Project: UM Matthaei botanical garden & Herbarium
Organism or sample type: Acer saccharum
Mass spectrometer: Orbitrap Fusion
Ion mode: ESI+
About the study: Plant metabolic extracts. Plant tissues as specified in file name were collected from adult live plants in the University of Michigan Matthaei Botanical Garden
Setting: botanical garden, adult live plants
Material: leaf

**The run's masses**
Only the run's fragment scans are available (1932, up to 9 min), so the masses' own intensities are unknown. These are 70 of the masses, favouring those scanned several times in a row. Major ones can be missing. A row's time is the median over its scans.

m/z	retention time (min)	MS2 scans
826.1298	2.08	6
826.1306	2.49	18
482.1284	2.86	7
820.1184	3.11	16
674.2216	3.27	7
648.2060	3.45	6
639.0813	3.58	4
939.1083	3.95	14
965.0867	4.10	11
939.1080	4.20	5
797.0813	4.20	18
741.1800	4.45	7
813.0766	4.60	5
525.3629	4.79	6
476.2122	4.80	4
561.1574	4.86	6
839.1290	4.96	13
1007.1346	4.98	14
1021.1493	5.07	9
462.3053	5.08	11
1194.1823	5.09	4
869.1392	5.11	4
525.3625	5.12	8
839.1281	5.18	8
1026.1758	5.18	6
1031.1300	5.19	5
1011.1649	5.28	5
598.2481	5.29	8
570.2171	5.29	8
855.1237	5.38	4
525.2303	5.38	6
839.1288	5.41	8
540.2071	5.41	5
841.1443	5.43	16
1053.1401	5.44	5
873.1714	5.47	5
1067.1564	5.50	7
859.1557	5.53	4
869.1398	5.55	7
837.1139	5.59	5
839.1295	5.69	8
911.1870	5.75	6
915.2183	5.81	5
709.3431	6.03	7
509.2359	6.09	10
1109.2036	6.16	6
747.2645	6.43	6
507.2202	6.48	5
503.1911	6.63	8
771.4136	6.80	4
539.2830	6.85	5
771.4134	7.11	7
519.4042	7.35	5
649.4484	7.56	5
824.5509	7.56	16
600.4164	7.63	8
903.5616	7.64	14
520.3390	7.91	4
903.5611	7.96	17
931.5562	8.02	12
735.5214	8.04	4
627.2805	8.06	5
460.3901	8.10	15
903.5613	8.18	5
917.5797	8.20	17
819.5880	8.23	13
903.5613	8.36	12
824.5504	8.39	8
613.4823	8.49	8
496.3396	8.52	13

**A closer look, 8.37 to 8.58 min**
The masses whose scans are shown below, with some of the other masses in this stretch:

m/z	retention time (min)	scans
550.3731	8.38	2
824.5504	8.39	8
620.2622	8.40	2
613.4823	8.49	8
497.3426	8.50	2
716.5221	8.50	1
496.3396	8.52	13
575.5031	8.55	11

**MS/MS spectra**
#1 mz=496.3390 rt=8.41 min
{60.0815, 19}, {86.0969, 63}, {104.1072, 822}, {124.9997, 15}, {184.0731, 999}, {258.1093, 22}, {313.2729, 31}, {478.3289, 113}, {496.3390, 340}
Level 3: LPC 16:0 | C24H50NO7P | [M+H]+.
Annotated peaks:
  496.3390 = C24H51NO7P+ (precursor)
  478.3289 = C24H49NO6P+
  184.0731 = C5H15NO4P+
  104.1072 = C5H14NO+
  86.0969 = C5H12N+

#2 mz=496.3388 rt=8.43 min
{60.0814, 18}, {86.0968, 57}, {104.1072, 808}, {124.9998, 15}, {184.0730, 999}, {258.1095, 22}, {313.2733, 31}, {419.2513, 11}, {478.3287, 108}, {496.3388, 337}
Fragments are those of a lysophosphatidylcholine. Mass fits LPC 16:0, C24H50NO7P, as [M+H]+.
Annotated peaks:
  496.3388 = C24H51NO7P+ (precursor)
  478.3287 = C24H49NO6P+
  184.0730 = C5H15NO4P+
  104.1072 = C5H14NO+
  86.0968 = C5H12N+

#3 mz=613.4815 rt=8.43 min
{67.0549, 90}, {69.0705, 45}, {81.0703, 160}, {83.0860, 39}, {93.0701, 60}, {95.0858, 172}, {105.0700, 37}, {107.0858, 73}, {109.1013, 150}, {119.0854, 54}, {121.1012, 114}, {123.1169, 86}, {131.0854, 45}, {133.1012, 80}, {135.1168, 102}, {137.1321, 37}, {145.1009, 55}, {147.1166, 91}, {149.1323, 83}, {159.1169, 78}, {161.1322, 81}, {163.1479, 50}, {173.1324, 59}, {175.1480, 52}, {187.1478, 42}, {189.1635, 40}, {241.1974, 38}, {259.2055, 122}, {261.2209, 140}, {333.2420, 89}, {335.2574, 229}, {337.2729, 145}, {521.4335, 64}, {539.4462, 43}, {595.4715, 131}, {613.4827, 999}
C39H65O5+; most likely C39H64O5 as [M+H]+. No structure assigned. Confidence 0.98. Likely class: Glycerolipids.
Annotated peaks:
  613.4827 = C39H65O5+ (precursor)
  595.4715 = C39H63O4+
  539.4462 = C36H59O3+
  521.4335 = C36H57O2+
  337.2729 = C21H37O3+
  335.2574 = C21H35O3+
  333.2420 = C21H33O3+
  261.2209 = C18H29O+
  259.2055 = C18H27O+
  189.1635 = C14H21+
  187.1478 = C14H19+
  175.1480 = C13H19+
  173.1324 = C13H17+
  163.1479 = C12H19+
  161.1322 = C12H17+
  159.1169 = C12H15+
  149.1323 = C11H17+
  147.1166 = C11H15+
  145.1009 = C11H13+
  137.1321 = C10H17+
  135.1168 = C10H15+
  133.1012 = C10H13+
  131.0854 = C10H11+
  123.1169 = C9H15+
  121.1012 = C9H13+
  119.0854 = C9H11+
  109.1013 = C8H13+
  107.0858 = C8H11+
  105.0700 = C8H9+
  95.0858 = C7H11+
  93.0701 = C7H9+
  83.0860 = C6H11+
  81.0703 = C6H9+
  69.0705 = C5H9+
  67.0549 = C5H7+

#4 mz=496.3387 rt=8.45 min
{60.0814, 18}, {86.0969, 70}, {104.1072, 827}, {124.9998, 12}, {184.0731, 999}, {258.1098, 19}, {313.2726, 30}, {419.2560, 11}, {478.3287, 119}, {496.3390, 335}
Lipid: LPC 16:0 (C24H50NO7P, [M+H]+).
Annotated peaks:
  496.3390 = C24H51NO7P+ (precursor)
  478.3287 = C24H49NO6P+
  184.0731 = C5H15NO4P+
  104.1072 = C5H14NO+
  86.0969 = C5H12N+

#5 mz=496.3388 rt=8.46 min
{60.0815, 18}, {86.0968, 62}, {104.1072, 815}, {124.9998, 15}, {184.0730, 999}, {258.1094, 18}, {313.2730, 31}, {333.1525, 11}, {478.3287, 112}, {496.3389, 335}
[M+H]+ of LPC 16:0, C24H50NO7P (rule-based lipid annotation).
Annotated peaks:
  496.3389 = C24H51NO7P+ (precursor)
  478.3287 = C24H49NO6P+
  184.0730 = C5H15NO4P+
  104.1072 = C5H14NO+
  86.0968 = C5H12N+

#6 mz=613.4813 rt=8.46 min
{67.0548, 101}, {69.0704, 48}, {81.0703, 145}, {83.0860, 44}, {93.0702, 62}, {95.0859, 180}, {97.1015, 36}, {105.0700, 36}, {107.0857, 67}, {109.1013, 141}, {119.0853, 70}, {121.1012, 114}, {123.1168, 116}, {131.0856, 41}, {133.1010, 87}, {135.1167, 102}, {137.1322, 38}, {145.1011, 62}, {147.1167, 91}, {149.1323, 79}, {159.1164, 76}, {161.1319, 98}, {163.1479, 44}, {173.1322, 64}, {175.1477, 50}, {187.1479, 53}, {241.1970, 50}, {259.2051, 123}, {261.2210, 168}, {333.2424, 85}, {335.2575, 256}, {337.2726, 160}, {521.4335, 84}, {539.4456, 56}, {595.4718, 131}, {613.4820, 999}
C39H65O5+; most likely C39H64O5 as [M+H]+. No structure assigned. Confidence 0.98. Likely class: Glycerolipids.
Annotated peaks:
  613.4820 = C39H65O5+ (precursor)
  595.4718 = C39H63O4+
  539.4456 = C36H59O3+
  521.4335 = C36H57O2+
  337.2726 = C21H37O3+
  335.2575 = C21H35O3+
  333.2424 = C21H33O3+
  261.2210 = C18H29O+
  259.2051 = C18H27O+
  187.1479 = C14H19+
  175.1477 = C13H19+
  173.1322 = C13H17+
  163.1479 = C12H19+
  161.1319 = C12H17+
  159.1164 = C12H15+
  149.1323 = C11H17+
  147.1167 = C11H15+
  145.1011 = C11H13+
  137.1322 = C10H17+
  135.1167 = C10H15+
  133.1010 = C10H13+
  131.0856 = C10H11+
  123.1168 = C9H15+
  121.1012 = C9H13+
  119.0853 = C9H11+
  109.1013 = C8H13+
  107.0857 = C8H11+
  105.0700 = C8H9+
  97.1015 = C7H13+
  95.0859 = C7H11+
  93.0702 = C7H9+
  83.0860 = C6H11+
  81.0703 = C6H9+
  69.0704 = C5H9+
  67.0548 = C5H7+

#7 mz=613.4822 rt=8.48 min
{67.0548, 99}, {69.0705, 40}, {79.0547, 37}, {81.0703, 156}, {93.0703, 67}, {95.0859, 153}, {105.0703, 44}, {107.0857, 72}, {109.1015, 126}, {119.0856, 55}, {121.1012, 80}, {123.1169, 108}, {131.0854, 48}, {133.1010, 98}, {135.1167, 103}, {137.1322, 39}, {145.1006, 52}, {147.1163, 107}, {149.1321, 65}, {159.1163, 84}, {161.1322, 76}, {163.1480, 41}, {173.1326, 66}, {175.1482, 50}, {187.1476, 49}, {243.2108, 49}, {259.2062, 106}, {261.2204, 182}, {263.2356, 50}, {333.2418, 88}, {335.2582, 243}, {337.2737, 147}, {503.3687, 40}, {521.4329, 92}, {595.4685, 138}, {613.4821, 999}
C39H65O5+; most likely C39H64O5 as [M+H]+. No structure assigned. Confidence 0.98. Likely class: Glycerolipids.
Annotated peaks:
  613.4821 = C39H65O5+ (precursor)
  521.4329 = C36H57O2+
  337.2737 = C21H37O3+
  335.2582 = C21H35O3+
  333.2418 = C21H33O3+
  263.2356 = C18H31O+
  261.2204 = C18H29O+
  259.2062 = C18H27O+
  243.2108 = C18H27+
  187.1476 = C14H19+
  175.1482 = C13H19+
  173.1326 = C13H17+
  163.1480 = C12H19+
  161.1322 = C12H17+
  159.1163 = C12H15+
  149.1321 = C11H17+
  147.1163 = C11H15+
  145.1006 = C11H13+
  137.1322 = C10H17+
  135.1167 = C10H15+
  133.1010 = C10H13+
  131.0854 = C10H11+
  123.1169 = C9H15+
  121.1012 = C9H13+
  119.0856 = C9H11+
  109.1015 = C8H13+
  107.0857 = C8H11+
  105.0703 = C8H9+
  95.0859 = C7H11+
  93.0703 = C7H9+
  81.0703 = C6H9+
  79.0547 = C6H7+
  69.0705 = C5H9+
  67.0548 = C5H7+

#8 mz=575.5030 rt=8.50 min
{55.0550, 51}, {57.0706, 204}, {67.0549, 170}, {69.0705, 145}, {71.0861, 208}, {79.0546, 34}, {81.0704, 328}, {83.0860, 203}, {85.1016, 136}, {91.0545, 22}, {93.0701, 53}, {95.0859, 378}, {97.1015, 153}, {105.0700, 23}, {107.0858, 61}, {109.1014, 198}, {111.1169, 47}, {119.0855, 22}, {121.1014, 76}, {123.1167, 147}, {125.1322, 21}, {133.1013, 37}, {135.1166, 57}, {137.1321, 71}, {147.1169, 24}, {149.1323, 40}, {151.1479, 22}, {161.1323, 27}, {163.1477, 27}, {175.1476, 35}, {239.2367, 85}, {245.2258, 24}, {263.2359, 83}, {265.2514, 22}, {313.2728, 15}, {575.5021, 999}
Composition C37H67O4+; not identified further. Confidence 1.00. Likely class: Glycerolipids.
Annotated peaks:
  575.5021 = C37H67O4+ (precursor)
  265.2514 = C18H33O+
  263.2359 = C18H31O+
  245.2258 = C18H29+
  239.2367 = C16H31O+
  175.1476 = C13H19+
  163.1477 = C12H19+
  161.1323 = C12H17+
  151.1479 = C11H19+
  149.1323 = C11H17+
  147.1169 = C11H15+
  137.1321 = C10H17+
  135.1166 = C10H15+
  133.1013 = C10H13+
  125.1322 = C9H17+
  123.1167 = C9H15+
  121.1014 = C9H13+
  119.0855 = C9H11+
  111.1169 = C8H15+
  109.1014 = C8H13+
  107.0858 = C8H11+
  105.0700 = C8H9+
  97.1015 = C7H13+
  95.0859 = C7H11+
  93.0701 = C7H9+
  91.0545 = C7H7+
  85.1016 = C6H13+
  83.0860 = C6H11+
  81.0704 = C6H9+
  79.0546 = C6H7+
  71.0861 = C5H11+
  69.0705 = C5H9+
  67.0549 = C5H7+
  57.0706 = C4H9+
  55.0550 = C4H7+

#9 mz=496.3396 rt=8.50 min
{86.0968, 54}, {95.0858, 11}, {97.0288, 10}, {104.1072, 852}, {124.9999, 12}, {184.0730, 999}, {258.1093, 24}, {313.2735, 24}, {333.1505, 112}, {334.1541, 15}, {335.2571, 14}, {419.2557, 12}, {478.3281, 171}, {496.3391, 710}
Lipid: LPC 16:0 (C24H50NO7P, [M+H]+).
Annotated peaks:
  496.3391 = C24H51NO7P+ (precursor)
  478.3281 = C24H49NO6P+
  184.0730 = C5H15NO4P+
  104.1072 = C5H14NO+
  86.0968 = C5H12N+

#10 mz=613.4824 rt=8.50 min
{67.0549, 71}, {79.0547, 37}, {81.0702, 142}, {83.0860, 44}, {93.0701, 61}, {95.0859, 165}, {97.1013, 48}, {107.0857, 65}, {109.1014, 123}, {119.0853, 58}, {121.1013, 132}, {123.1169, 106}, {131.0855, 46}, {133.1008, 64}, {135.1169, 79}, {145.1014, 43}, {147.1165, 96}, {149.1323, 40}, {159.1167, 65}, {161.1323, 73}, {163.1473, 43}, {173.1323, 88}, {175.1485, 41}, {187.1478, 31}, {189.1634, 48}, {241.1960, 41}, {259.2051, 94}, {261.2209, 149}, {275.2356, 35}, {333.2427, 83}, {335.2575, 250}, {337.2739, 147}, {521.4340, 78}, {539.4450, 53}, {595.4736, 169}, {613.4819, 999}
C39H65O5+; most likely C39H64O5 as [M+H]+. No structure assigned. Confidence 0.97. Likely class: Glycerolipids.
Annotated peaks:
  613.4819 = C39H65O5+ (precursor)
  595.4736 = C39H63O4+
  539.4450 = C36H59O3+
  521.4340 = C36H57O2+
  337.2739 = C21H37O3+
  335.2575 = C21H35O3+
  333.2427 = C21H33O3+
  275.2356 = C19H31O+
  261.2209 = C18H29O+
  259.2051 = C18H27O+
  241.1960 = C18H25+
  189.1634 = C14H21+
  187.1478 = C14H19+
  175.1485 = C13H19+
  173.1323 = C13H17+
  163.1473 = C12H19+
  161.1323 = C12H17+
  159.1167 = C12H15+
  149.1323 = C11H17+
  147.1165 = C11H15+
  145.1014 = C11H13+
  135.1169 = C10H15+
  133.1008 = C10H13+
  131.0855 = C10H11+
  123.1169 = C9H15+
  121.1013 = C9H13+
  119.0853 = C9H11+
  109.1014 = C8H13+
  107.0857 = C8H11+
  97.1013 = C7H13+
  95.0859 = C7H11+
  93.0701 = C7H9+
  83.0860 = C6H11+
  81.0702 = C6H9+
  79.0547 = C6H7+
  67.0549 = C5H7+

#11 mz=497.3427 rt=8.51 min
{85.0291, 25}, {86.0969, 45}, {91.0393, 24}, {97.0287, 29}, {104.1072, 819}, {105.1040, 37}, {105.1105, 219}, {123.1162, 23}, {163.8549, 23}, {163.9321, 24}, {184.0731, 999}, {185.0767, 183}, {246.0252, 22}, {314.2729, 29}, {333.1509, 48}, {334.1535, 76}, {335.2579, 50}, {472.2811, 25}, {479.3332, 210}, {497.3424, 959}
Composition C24H51NO7P+; not identified further. Confidence 0.98. Likely class: Glycerophospholipids. The selected precursor is its M+1 isotope peak.

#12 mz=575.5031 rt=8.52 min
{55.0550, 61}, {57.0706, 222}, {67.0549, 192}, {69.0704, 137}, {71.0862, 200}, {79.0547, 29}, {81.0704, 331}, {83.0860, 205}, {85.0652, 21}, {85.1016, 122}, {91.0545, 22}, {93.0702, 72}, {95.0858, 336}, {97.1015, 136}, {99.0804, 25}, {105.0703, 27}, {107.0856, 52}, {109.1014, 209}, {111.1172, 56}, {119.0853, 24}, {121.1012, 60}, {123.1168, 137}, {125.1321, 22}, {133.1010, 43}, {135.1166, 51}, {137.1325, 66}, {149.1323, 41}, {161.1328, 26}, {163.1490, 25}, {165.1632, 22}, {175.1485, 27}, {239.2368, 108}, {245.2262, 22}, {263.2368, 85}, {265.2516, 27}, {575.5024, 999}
Composition C37H67O4+; not identified further. Confidence 1.00. Likely class: Glycerolipids.
Annotated peaks:
  575.5024 = C37H67O4+ (precursor)
  265.2516 = C18H33O+
  263.2368 = C18H31O+
  245.2262 = C18H29+
  239.2368 = C16H31O+
  175.1485 = C13H19+
  165.1632 = C12H21+
  163.1490 = C12H19+
  161.1328 = C12H17+
  149.1323 = C11H17+
  137.1325 = C10H17+
  135.1166 = C10H15+
  133.1010 = C10H13+
  125.1321 = C9H17+
  123.1168 = C9H15+
  121.1012 = C9H13+
  119.0853 = C9H11+
  111.1172 = C8H15+
  109.1014 = C8H13+
  107.0856 = C8H11+
  105.0703 = C8H9+
  99.0804 = C6H11O+
  97.1015 = C7H13+
  95.0858 = C7H11+
  93.0702 = C7H9+
  91.0545 = C7H7+
  85.1016 = C6H13+
  85.0652 = C5H9O+
  83.0860 = C6H11+
  81.0704 = C6H9+
  79.0547 = C6H7+
  71.0862 = C5H11+
  69.0704 = C5H9+
  67.0549 = C5H7+
  57.0706 = C4H9+
  55.0550 = C4H7+

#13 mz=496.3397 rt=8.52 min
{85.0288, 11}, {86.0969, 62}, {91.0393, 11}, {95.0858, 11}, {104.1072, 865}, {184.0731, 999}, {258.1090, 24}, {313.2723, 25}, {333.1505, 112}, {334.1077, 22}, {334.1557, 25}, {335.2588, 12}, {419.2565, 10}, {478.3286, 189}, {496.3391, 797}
[M+H]+ of LPC 16:0, C24H50NO7P (rule-based lipid annotation).
Annotated peaks:
  496.3391 = C24H51NO7P+ (precursor)
  478.3286 = C24H49NO6P+
  184.0731 = C5H15NO4P+
  104.1072 = C5H14NO+
  86.0969 = C5H12N+

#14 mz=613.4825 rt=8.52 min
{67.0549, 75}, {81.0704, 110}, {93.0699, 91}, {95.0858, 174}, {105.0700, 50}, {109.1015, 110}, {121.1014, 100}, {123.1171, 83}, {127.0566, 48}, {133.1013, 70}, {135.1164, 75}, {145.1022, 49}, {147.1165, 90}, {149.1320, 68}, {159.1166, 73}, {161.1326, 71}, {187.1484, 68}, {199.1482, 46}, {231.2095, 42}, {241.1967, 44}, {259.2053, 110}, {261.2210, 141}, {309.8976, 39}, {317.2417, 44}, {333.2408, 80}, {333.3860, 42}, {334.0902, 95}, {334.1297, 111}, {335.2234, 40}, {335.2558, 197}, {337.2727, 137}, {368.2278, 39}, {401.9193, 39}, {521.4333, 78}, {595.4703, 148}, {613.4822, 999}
Composition C39H65O5+; not identified further. Confidence 1.00. Likely class: Glycerolipids.
Annotated peaks:
  613.4822 = C39H65O5+ (precursor)
  595.4703 = C39H63O4+
  521.4333 = C36H57O2+
  337.2727 = C21H37O3+
  335.2234 = C20H31O4+
  333.2408 = C21H33O3+
  261.2210 = C18H29O+
  259.2053 = C18H27O+
  231.2095 = C17H27+
  199.1482 = C15H19+
  187.1484 = C14H19+
  161.1326 = C12H17+
  159.1166 = C12H15+
  149.1320 = C11H17+
  147.1165 = C11H15+
  145.1022 = C11H13+
  135.1164 = C10H15+
  133.1013 = C10H13+
  123.1171 = C9H15+
  121.1014 = C9H13+
  109.1015 = C8H13+
  105.0700 = C8H9+
  95.0858 = C7H11+
  93.0699 = C7H9+
  81.0704 = C6H9+
  67.0549 = C5H7+

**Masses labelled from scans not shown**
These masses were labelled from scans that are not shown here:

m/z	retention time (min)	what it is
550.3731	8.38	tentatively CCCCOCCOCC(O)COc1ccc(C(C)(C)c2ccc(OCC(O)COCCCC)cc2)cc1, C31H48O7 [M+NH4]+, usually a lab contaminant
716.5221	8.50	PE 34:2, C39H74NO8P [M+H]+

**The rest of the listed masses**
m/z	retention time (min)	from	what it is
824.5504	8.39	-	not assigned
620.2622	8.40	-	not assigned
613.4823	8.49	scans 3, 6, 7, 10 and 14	probably C39H64O5 [M+H]+
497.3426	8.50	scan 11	perhaps an isotope peak of C24H51NO7P+
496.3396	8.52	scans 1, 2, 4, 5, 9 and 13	LPC 16:0, C24H50NO7P [M+H]+
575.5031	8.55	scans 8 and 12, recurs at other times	C37H67O4+ (perhaps background, or a peak's tail)